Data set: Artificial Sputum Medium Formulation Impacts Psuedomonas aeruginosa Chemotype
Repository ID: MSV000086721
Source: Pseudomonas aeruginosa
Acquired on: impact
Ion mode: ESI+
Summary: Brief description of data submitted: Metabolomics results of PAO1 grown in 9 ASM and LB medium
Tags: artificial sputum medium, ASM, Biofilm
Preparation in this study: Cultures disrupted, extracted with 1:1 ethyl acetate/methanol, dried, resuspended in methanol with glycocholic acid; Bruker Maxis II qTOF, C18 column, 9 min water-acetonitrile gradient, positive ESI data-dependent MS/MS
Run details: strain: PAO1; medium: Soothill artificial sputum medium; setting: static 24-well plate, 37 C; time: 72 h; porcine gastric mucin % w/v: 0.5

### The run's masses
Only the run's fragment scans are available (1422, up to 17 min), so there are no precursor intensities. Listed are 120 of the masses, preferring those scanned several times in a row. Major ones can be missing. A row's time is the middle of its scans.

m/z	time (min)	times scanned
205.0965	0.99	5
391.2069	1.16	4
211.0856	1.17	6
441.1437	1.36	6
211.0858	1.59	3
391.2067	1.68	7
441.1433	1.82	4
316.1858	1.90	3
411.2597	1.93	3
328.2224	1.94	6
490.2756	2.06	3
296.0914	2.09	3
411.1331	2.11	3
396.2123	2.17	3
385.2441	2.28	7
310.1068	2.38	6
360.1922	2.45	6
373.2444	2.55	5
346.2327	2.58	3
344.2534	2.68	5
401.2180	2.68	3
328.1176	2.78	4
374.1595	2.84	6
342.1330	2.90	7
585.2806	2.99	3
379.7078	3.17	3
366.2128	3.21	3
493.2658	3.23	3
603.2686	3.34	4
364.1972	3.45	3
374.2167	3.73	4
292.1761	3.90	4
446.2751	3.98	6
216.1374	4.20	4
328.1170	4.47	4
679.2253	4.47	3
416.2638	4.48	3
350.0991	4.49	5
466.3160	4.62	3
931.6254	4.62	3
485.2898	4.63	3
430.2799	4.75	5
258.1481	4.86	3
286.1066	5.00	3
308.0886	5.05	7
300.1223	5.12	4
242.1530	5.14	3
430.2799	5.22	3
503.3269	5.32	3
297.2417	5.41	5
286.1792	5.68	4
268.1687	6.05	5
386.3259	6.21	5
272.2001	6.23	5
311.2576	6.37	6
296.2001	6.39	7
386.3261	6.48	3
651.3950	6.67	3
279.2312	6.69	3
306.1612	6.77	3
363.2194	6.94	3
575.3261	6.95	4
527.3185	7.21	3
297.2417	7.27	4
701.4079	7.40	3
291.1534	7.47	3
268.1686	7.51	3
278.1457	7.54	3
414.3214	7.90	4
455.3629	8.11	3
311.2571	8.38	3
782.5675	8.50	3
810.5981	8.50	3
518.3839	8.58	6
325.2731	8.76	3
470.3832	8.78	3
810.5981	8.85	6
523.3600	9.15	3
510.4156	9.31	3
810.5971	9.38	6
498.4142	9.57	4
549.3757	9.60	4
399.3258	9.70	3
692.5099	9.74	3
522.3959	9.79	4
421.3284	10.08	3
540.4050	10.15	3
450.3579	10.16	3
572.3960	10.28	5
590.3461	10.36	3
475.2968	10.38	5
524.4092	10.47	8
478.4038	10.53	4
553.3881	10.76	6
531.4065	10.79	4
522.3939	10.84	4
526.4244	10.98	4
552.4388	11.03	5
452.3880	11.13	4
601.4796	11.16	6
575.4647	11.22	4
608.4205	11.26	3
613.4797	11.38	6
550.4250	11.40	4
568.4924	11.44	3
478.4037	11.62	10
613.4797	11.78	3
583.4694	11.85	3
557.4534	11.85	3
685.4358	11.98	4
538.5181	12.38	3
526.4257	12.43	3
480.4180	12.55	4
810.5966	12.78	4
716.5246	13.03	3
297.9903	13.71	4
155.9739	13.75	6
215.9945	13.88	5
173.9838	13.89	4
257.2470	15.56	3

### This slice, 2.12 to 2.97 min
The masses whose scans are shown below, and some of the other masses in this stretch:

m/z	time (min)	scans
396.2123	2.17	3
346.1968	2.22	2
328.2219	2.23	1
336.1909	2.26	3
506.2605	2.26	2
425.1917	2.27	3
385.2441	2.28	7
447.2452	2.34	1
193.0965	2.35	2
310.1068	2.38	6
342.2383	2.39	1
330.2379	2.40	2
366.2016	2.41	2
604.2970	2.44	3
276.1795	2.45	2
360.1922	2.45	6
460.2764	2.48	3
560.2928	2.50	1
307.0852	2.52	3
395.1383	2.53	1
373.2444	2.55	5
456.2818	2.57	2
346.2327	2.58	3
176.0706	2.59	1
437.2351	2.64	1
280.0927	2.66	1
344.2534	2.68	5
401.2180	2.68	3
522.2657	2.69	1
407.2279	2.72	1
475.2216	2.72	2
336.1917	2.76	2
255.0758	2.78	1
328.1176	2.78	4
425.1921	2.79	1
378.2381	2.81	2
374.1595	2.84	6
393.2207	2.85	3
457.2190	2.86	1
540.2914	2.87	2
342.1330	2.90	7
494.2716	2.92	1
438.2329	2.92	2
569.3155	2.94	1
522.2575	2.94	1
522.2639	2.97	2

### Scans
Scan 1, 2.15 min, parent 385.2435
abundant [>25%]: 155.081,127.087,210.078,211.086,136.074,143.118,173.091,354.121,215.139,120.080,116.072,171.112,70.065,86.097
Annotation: C18H33N4O5+; most likely C18H32N4O5 as [M+H]+. No structure assigned. (p = 0.87). Likely class: Polypeptides. This scan alone may not settle the call.
Annotated peaks: 70.065 = C4H8N+; 86.097 = C5H12N+; 120.080 = C8H10N+; 127.087 = C6H11N2O+; 143.118 = C7H15N2O+; 155.081 = C7H11N2O2+; 171.112 = C8H15N2O2+; 173.091 = C7H13N2O3+; 210.078 = C13H10N2O+•; 211.086 = C13H11N2O+; 215.139 = C10H19N2O3+

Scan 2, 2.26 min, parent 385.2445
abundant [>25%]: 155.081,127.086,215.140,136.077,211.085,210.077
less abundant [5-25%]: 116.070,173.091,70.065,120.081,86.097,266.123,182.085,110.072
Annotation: C18H33N4O5+; most likely C18H32N4O5 as [M+H]+. No structure assigned. (p = 0.92).
Annotated peaks: 70.065 = C4H8N+; 86.097 = C5H12N+; 116.070 = C5H10NO2+; 120.081 = C8H10N+; 127.086 = C6H11N2O+; 155.081 = C7H11N2O2+; 173.091 = C7H13N2O3+; 210.077 = C13H10N2O+•; 211.085 = C13H11N2O+

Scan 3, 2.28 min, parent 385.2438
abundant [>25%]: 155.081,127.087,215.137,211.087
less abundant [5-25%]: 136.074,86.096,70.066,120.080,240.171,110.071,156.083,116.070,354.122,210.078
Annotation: C18H33N4O5+; most likely C18H32N4O5 as [M+H]+. No structure assigned. (p = 0.93). Likely class: Polypeptides.
Annotated peaks: 86.096 = C5H12N+; 110.071 = C5H8N3+; 116.070 = C5H10NO2+; 120.080 = C8H10N+; 127.087 = C6H11N2O+; 136.074 = C6H8N4+•; 155.081 = C7H11N2O2+; 210.078 = C13H10N2O+•; 211.087 = C13H11N2O+; 215.137 = C10H19N2O3+; 240.171 = C12H22N3O2+

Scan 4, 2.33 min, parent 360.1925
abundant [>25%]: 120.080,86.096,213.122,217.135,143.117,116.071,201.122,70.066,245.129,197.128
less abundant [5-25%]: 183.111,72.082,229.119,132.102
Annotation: C19H26N3O4+; most likely C19H25N3O4 as [M+H]+. No structure assigned. (p = 0.96). Likely class: Polypeptides.
Annotated peaks: 86.096 = C5H12N+; 116.071 = C5H10NO2+; 120.080 = C8H10N+; 132.102 = C6H14NO2+; 143.117 = C7H15N2O+; 183.111 = C9H15N2O2+; 197.128 = C10H17N2O2+; 201.122 = C9H17N2O3+; 213.122 = C10H17N2O3+; 229.119 = C13H15N3O+•; 245.129 = C14H17N2O2+

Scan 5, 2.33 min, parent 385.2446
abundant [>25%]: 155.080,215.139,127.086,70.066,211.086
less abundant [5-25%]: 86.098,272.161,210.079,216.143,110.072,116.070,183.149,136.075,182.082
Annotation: C18H33N4O5+; most likely C18H32N4O5 as [M+H]+. No structure assigned. (p = 0.93).
Annotated peaks: 70.066 = C4H8N+; 116.070 = C5H10NO2+; 127.086 = C6H11N2O+; 136.075 = C8H10NO+; 155.080 = C7H11N2O2+; 182.082 = C9H12NO3+; 183.149 = C10H19N2O+; 210.079 = C13H10N2O+•; 211.086 = C13H11N2O+; 215.139 = C10H19N2O3+

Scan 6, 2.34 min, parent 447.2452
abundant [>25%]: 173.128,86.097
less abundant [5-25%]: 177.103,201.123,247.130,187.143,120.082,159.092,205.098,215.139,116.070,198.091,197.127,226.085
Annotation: C19H35N4O8+; most likely C19H34N4O8 as [M+H]+. No structure assigned. This scan alone may not settle the call. (p = 0.80).
Annotated peaks: 86.097 = C5H12N+; 116.070 = C5H10NO2+; 159.092 = C10H11N2+; 173.128 = C8H17N2O2+; 187.143 = C9H19N2O2+; 197.127 = C10H17N2O2+; 198.091 = C13H12NO+; 201.123 = C9H17N2O3+; 205.098 = C11H13N2O2+; 215.139 = C10H19N2O3+; 226.085 = C14H12NO2+

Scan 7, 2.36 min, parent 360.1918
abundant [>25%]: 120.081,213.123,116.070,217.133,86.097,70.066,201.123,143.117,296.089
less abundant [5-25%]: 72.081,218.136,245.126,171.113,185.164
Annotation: C19H26N3O4+; most likely C19H25N3O4 as [M+H]+. No structure assigned. (p = 0.96).
Annotated peaks: 72.081 = C4H10N+; 86.097 = C5H12N+; 116.070 = C5H10NO2+; 120.081 = C8H10N+; 143.117 = C7H15N2O+; 171.113 = C8H15N2O2+; 185.164 = C10H21N2O+; 201.123 = C9H17N2O3+; 213.123 = C10H17N2O3+; 217.133 = C13H17N2O+; 245.126 = C14H17N2O2+

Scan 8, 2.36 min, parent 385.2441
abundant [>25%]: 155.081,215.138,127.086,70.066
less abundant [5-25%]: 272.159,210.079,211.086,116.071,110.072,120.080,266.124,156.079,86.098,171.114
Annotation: C18H33N4O5+; most likely C18H32N4O5 as [M+H]+. No structure assigned. (p = 0.93). Likely class: Polypeptides.
Annotated peaks: 110.072 = C5H8N3+; 120.080 = C8H10N+; 127.086 = C6H11N2O+; 155.081 = C7H11N2O2+; 210.079 = C13H10N2O+•; 211.086 = C13H11N2O+; 215.138 = C10H19N2O3+; 272.159 = C12H22N3O4+

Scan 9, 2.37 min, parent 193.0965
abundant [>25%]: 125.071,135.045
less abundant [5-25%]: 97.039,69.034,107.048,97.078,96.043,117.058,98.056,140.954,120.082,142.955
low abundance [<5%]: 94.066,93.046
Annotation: Ion formula C10H13N2O2+; adduct and structure open. (p = 0.99).
Annotated peaks: 69.034 = C4H5O+; 96.043 = C5H6NO+; 97.039 = C4H5N2O+; 107.048 = C7H7O+; 125.071 = C6H9N2O+; 135.045 = C8H7O2+
Ranked candidates for C10H12N2O2 [M+H]+: Azetidomonamide B, CC=CC(=O)NC1=CC(=O)C2CCN12 0.45; none of these 0.55

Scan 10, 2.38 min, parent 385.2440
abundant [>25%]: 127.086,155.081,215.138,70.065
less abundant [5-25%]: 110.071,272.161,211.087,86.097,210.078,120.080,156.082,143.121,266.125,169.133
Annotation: C18H33N4O5+; most likely C18H32N4O5 as [M+H]+. No structure assigned. (p = 0.95). Likely class: Polypeptides.
Annotated peaks: 70.065 = C4H8N+; 110.071 = C5H8N3+; 120.080 = C8H10N+; 127.086 = C6H11N2O+; 155.081 = C7H11N2O2+; 169.133 = C9H17N2O+; 210.078 = C13H10N2O+•; 211.087 = C13H11N2O+; 215.138 = C10H19N2O3+; 272.161 = C12H22N3O4+
Ranked candidates for C18H32N4O5 [M+H]+: CC(C)CC(N)C(=O)NCC(=O)N1CCCC1C(=O)NC(C(=O)O)C(C)C (in silico) 0.08; CCC(C)C(N)C(=O)NCC(=O)N1CCCC1C(=O)NC(C(=O)O)C(C)C (in silico) 0.05; none of these 0.87

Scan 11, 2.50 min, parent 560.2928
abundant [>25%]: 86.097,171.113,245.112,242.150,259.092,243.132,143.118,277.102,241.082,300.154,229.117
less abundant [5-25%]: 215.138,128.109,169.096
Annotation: Tentative composition C24H42N5O10+. (p = 0.59).
Annotated peaks: 86.097 = C5H12N+; 143.118 = C7H15N2O+; 169.096 = C8H13N2O2+; 171.113 = C8H15N2O2+; 215.138 = C10H19N2O3+; 229.117 = C10H17N2O4+; 241.082 = C10H13N2O5+; 242.150 = C11H20N3O3+; 245.112 = C10H17N2O5+; 259.092 = C10H15N2O6+; 277.102 = C10H17N2O7+; 300.154 = C13H22N3O5+

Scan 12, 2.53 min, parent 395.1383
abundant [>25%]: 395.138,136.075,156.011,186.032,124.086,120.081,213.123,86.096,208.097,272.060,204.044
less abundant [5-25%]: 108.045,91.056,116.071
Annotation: Tentative composition C17H23N4O5S+. (p = 0.56).
Annotated peaks: 86.096 = C5H12N+; 108.045 = C6H6NO+; 116.071 = C5H10NO2+; 120.081 = C8H10N+; 124.086 = C6H10N3+; 136.075 = C8H10NO+; 156.011 = C6H6NO2S+; 186.032 = C6H8N3O2S+; 208.097 = C11H14NO3+; 213.123 = C10H17N2O3+; 272.060 = C14H12N2O2S+•; 395.138 = precursor

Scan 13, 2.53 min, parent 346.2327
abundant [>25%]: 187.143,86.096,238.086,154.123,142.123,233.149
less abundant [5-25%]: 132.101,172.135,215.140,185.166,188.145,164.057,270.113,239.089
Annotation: Ion formula C16H32N3O5+; adduct and structure open. (p = 0.99).
Annotated peaks: 86.096 = C5H12N+; 132.101 = C6H14NO2+; 142.123 = C8H16NO+; 187.143 = C9H19N2O2+; 215.140 = C10H19N2O3+; 233.149 = C10H21N2O4+
Ranked candidates for C16H31N3O5 [M+H]+: Thr-Ile-Ile, CCC(C)C(NC(=O)C(NC(=O)C(N)C(C)O)C(C)CC)C(=O)O 0.21; Thr-Leu-Ile, CCC(C)C(NC(=O)C(CC(C)C)NC(=O)C(N)C(C)O)C(=O)O 0.12; Ile-Ile-Thr, CCC(C)C(N)C(=O)NC(C(=O)NC(C(=O)O)C(C)O)C(C)CC 0.06; Ile-Thr-Ile, CCC(C)C(N)C(=O)NC(C(=O)NC(C(=O)O)C(C)CC)C(C)O 0.05; Leu-Thr-Leu, CC(C)CC(N)C(=O)NC(C(=O)NC(CC(C)C)C(=O)O)C(C)O 0.05; none of these 0.51

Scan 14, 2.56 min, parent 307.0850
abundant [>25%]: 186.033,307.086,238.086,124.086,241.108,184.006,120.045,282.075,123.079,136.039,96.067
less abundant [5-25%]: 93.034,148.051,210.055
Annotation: Tentatively Cc1cc(C)nc(NS(=O)(=O)c2ccc(NC=O)cc2)n1 (C13H14N4O3S, [M+H]+). (p = 0.55).
Annotated peaks: 120.045 = C7H6NO+; 123.079 = C6H9N3+•; 124.086 = C6H10N3+; 136.039 = C7H6NO2+; 148.051 = C9H8O2+•; 184.006 = C7H6NO3S+; 186.033 = C6H8N3O2S+; 241.108 = C13H13N4O+; 307.086 = precursor
Ranked candidates for C13H14N4O3S [M+H]+: Cc1cc(C)nc(NS(=O)(=O)c2ccc(NC=O)cc2)n1 0.55; formylsulfamethin, Cc1cc(NS(=O)(=O)c2ccc(NC=O)cc2)nc(C)n1 0.03; none of these 0.42

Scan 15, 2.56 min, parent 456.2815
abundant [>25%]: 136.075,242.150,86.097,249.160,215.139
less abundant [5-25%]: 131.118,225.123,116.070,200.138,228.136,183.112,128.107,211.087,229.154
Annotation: C21H38N5O6+; most likely C21H37N5O6 as [M+H]+. No structure assigned. (p = 0.76).
Annotated peaks: 86.097 = C5H12N+; 116.070 = C5H10NO2+; 128.107 = C7H14NO+; 131.118 = C6H15N2O+; 136.075 = C8H10NO+; 183.112 = C9H15N2O2+; 200.138 = C9H18N3O2+; 211.087 = C13H11N2O+; 215.139 = C10H19N2O3+; 225.123 = C11H17N2O3+; 229.154 = C11H21N2O3+; 242.150 = C11H20N3O3+; 249.160 = C14H21N2O2+

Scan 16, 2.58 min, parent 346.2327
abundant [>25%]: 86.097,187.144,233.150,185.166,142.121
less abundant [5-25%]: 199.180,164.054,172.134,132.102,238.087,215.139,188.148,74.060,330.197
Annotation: Tentatively Thr-Leu-Ile, CCC(C)C(NC(=O)C(CC(C)C)NC(=O)C(N)C(C)O)C(=O)O or a related isomer (C16H31N3O5, [M+H]+). (p = 0.51).
Annotated peaks: 74.060 = C3H8NO+; 86.097 = C5H12N+; 132.102 = C6H14NO2+; 142.121 = C8H16NO+; 187.144 = C9H19N2O2+; 199.180 = C11H23N2O+; 215.139 = C10H19N2O3+; 233.150 = C10H21N2O4+

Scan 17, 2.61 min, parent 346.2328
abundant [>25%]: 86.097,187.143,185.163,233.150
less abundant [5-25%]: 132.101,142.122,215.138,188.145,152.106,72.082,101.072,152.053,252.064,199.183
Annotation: C16H32N3O5+; most likely C16H31N3O5 as [M+H]+. No structure assigned. (p = 0.85).
Annotated peaks: 86.097 = C5H12N+; 132.101 = C6H14NO2+; 142.122 = C8H16NO+; 152.106 = C9H14NO+; 185.163 = C10H21N2O+; 187.143 = C9H19N2O2+; 215.138 = C10H19N2O3+; 233.150 = C10H21N2O4+

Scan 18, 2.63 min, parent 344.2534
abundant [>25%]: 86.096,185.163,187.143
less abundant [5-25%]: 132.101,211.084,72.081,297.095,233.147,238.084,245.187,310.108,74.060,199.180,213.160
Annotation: Tentatively Val-Ile-Ile, CCC(C)C(NC(=O)C(NC(=O)C(N)C(C)C)C(C)CC)C(=O)O or a related isomer (C17H33N3O4, [M+H]+). (p = 0.51).
Annotated peaks: 72.081 = C4H10N+; 74.060 = C3H8NO+; 86.096 = C5H12N+; 132.101 = C6H14NO2+; 187.143 = C9H19N2O2+; 199.180 = C11H23N2O+; 213.160 = C11H21N2O2+

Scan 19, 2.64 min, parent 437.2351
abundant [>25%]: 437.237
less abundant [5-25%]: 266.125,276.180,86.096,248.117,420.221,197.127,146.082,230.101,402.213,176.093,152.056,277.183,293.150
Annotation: By mass alone: 86.096 C5H12N+. Commonly read as 86.096 (leucine or isoleucine immonium), though other structures fit.

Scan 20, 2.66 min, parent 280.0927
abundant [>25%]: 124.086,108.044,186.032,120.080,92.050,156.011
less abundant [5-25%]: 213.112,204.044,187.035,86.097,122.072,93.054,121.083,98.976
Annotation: By mass alone: 124.086 C6H10N3+, 120.080 C8H10N+, 92.050 C6H6N+. Commonly read as 120.080 (phenylalanine immonium), though other structures fit.

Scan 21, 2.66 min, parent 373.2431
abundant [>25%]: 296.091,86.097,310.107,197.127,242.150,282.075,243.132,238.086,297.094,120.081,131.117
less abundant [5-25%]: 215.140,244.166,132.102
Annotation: Tentative composition C17H33N4O5+. (p = 0.56).
Annotated peaks: 86.097 = C5H12N+; 120.081 = C8H10N+; 131.117 = C6H15N2O+; 132.102 = C6H14NO2+; 197.127 = C10H17N2O2+; 215.140 = C10H19N2O3+; 242.150 = C11H20N3O3+; 244.166 = C11H22N3O3+

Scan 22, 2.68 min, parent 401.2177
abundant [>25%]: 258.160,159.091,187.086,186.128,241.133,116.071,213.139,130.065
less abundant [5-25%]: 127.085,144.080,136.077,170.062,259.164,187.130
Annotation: [M+H]+ of C21H28N4O4; probably CC(C)C(NC(=O)C(N)Cc1c[nH]c2ccccc12)C(=O)N1CCCC1C(=O)O or a near isomer. (p = 0.73).
Annotated peaks: 116.071 = C5H10NO2+; 127.085 = C6H11N2O+; 130.065 = C9H8N+; 144.080 = C10H10N+; 159.091 = C10H11N2+; 186.128 = C13H16N+; 187.086 = C11H11N2O+; 213.139 = C14H17N2+; 241.133 = C15H17N2O+; 258.160 = C15H20N3O+

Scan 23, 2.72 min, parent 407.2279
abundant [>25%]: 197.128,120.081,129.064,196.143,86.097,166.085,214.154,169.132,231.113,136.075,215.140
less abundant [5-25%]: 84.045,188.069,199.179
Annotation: Tentatively Gln-Leu-Phe, CC(C)CC(NC(=O)C(N)CCC(N)=O)C(=O)NC(Cc1ccccc1)C(=O)O or a related isomer (C20H30N4O5, [M+H]+). (p = 0.52). Likely class: Polypeptides.
Annotated peaks: 84.045 = C4H6NO+; 120.081 = C8H10N+; 136.075 = C8H10NO+; 166.085 = C9H12NO2+; 196.143 = C10H18N3O+; 197.128 = C10H17N2O2+; 199.179 = C11H23N2O+; 214.154 = C10H20N3O2+; 215.140 = C10H19N2O3+; 231.113 = C13H15N2O2+
Ranked candidates for C20H30N4O5 [M+H]+: Gln-Leu-Phe, CC(C)CC(NC(=O)C(N)CCC(N)=O)C(=O)NC(Cc1ccccc1)C(=O)O 0.23; Gln-Ile-Phe, CCC(C)C(NC(=O)C(N)CCC(N)=O)C(=O)NC(Cc1ccccc1)C(=O)O 0.11; none of these 0.66

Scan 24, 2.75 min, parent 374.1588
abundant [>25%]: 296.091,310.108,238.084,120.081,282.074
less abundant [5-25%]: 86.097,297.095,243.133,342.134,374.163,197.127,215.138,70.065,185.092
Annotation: Tentative composition C20H24NO6+. This scan alone may not settle the call. (p = 0.86).
Annotated peaks: 70.065 = C4H8N+; 86.097 = C5H12N+; 120.081 = C8H10N+; 238.084 = C15H12NO2+; 296.091 = C17H14NO4+; 310.108 = C18H16NO4+; 342.134 = C19H20NO5+; 374.163 = precursor
Ranked candidates for C20H23NO6 [M+H]+: COCOc1c(OC)ccc2[nH]c(-c3cc(OC)c(OC)c(OC)c3)cc12 0.12; COCOc1c(OC)ccc2cc(-c3cc(OC)c(OC)c(OC)c3)[nH]c12 0.08; COC(=O)C1=C(C)N(C)C(C)=C(C(=O)OC)C1c1ccc(C(=O)OC)cc1 0.06; none of these 0.74

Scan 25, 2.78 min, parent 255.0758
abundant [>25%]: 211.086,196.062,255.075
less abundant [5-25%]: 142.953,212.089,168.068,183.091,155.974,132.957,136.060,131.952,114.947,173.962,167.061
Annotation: C14H11N2O3+; most likely C14H10N2O3 as [M+H]+. No structure assigned. (p = 0.87).
Annotated peaks: 167.061 = C11H7N2+; 168.068 = C11H8N2+•; 183.091 = C12H11N2+; 196.062 = C12H8N2O+•; 211.086 = C13H11N2O+; 255.075 = precursor

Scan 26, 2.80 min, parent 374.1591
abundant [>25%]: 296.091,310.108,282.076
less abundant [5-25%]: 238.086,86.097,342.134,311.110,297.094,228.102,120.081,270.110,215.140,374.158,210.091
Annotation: C20H24NO6+; most likely C20H23NO6 as [M+H]+. No structure assigned. (p = 0.91).
Annotated peaks: 86.097 = C5H12N+; 120.081 = C8H10N+; 210.091 = C14H12NO+; 228.102 = C14H14NO2+; 238.086 = C15H12NO2+; 270.110 = C16H16NO3+; 296.091 = C17H14NO4+; 310.108 = C18H16NO4+; 342.134 = C19H20NO5+; 374.158 = precursor

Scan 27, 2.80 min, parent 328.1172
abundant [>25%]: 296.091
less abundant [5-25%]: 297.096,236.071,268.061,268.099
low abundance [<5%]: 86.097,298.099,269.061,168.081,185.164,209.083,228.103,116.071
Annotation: Tentative composition C18H18NO5+. This scan alone may not settle the call. (p = 0.79).
Annotated peaks: 236.071 = C15H10NO2+; 296.091 = C17H14NO4+

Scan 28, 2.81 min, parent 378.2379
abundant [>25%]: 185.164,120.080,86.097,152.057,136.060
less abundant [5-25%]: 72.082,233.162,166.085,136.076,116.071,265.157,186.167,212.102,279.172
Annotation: Tentatively Leu-Val-Phe, CC(C)CC(N)C(=O)NC(C(=O)NC(Cc1ccccc1)C(=O)O)C(C)C or a related isomer (C20H31N3O4, [M+H]+). (p = 0.51).
Annotated peaks: 72.082 = C4H10N+; 116.071 = C5H10NO2+; 120.080 = C8H10N+; 136.060 = C4H10NO4+; 136.076 = C8H10NO+; 185.164 = C10H21N2O+; 212.102 = C9H14N3O3+; 265.157 = C19H21O+; 279.172 = C18H21N3+•

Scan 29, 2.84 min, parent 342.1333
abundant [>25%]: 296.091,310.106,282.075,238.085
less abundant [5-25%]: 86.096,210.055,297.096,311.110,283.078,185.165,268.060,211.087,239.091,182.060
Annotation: Ion formula C19H20NO5+; adduct and structure open. (p = 0.98).
Annotated peaks: 86.096 = C5H12N+; 182.060 = C12H8NO+; 210.055 = C13H8NO2+; 238.085 = C15H12NO2+; 268.060 = C15H10NO4+; 282.075 = C16H12NO4+; 296.091 = C17H14NO4+; 310.106 = C18H16NO4+

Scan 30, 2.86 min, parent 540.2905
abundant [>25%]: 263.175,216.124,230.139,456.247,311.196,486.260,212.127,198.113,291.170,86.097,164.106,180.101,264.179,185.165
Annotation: Precursor loses 3 H2O to 486.260.

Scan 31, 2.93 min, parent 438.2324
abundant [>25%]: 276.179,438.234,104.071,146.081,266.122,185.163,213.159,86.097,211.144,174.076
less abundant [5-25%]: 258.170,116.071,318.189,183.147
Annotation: Precursor loses C6H10O5 to 276.179, C6H12O6 to 258.170. By mass alone: 146.081 C6H12NO3+, 104.071 C4H10NO2+, 86.097 C5H12N+. Commonly read as 86.097 (leucine or isoleucine immonium), though other structures fit.

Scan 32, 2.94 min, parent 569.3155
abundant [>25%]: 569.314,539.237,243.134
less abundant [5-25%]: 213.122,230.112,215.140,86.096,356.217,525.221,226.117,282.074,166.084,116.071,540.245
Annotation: By mass alone: 116.071 C5H10NO2+, 86.096 C5H12N+. Commonly read as 86.096 (leucine or isoleucine immonium), though other structures fit.

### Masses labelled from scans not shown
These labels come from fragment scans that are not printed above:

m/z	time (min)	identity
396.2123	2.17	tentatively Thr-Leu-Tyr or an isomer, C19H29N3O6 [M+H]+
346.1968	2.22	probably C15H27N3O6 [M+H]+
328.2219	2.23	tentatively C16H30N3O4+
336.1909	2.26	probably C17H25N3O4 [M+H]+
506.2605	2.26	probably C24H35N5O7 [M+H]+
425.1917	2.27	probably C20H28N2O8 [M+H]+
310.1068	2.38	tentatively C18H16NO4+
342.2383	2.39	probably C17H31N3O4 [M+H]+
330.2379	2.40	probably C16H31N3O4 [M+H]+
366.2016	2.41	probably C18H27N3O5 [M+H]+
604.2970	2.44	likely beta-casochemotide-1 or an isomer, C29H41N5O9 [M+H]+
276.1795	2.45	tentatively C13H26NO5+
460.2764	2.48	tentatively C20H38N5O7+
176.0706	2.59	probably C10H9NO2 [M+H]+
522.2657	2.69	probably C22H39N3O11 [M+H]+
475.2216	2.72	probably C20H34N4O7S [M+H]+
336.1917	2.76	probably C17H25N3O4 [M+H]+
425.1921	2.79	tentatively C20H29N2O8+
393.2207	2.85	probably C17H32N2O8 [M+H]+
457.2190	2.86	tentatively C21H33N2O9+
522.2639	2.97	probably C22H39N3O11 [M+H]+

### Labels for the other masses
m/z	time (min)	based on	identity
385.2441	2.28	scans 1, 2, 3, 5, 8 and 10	probably C18H32N4O5 [M+H]+
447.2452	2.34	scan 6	probably C19H34N4O8 [M+H]+
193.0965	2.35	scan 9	C10H13N2O2+
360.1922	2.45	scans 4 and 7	probably C19H25N3O4 [M+H]+
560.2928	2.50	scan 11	tentatively C24H42N5O10+
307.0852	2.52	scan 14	tentatively Cc1cc(C)nc(NS(=O)(=O)c2ccc(NC=O)cc2)n1, C13H14N4O3S [M+H]+
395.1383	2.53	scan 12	tentatively C17H23N4O5S+
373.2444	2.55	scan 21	tentatively C17H33N4O5+
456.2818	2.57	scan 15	probably C21H37N5O6 [M+H]+
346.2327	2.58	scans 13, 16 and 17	tentatively Thr-Leu-Ile or an isomer, C16H31N3O5 [M+H]+
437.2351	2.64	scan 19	not assigned
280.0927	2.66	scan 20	not assigned
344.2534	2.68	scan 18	tentatively Val-Ile-Ile or an isomer, C17H33N3O4 [M+H]+
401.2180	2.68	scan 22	likely CC(C)C(NC(=O)C(N)Cc1c[nH]c2ccccc12)C(=O)N1CCCC1C(=O)O or an isomer, C21H28N4O4 [M+H]+
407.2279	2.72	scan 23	tentatively Gln-Leu-Phe or an isomer, C20H30N4O5 [M+H]+
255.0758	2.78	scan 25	probably C14H10N2O3 [M+H]+
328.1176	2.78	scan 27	tentatively C18H18NO5+
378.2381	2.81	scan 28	tentatively Leu-Val-Phe or an isomer, C20H31N3O4 [M+H]+
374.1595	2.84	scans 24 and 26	probably C20H23NO6 [M+H]+
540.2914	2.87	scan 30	not assigned
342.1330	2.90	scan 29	C19H20NO5+
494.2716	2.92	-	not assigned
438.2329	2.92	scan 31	not assigned
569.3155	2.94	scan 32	not assigned
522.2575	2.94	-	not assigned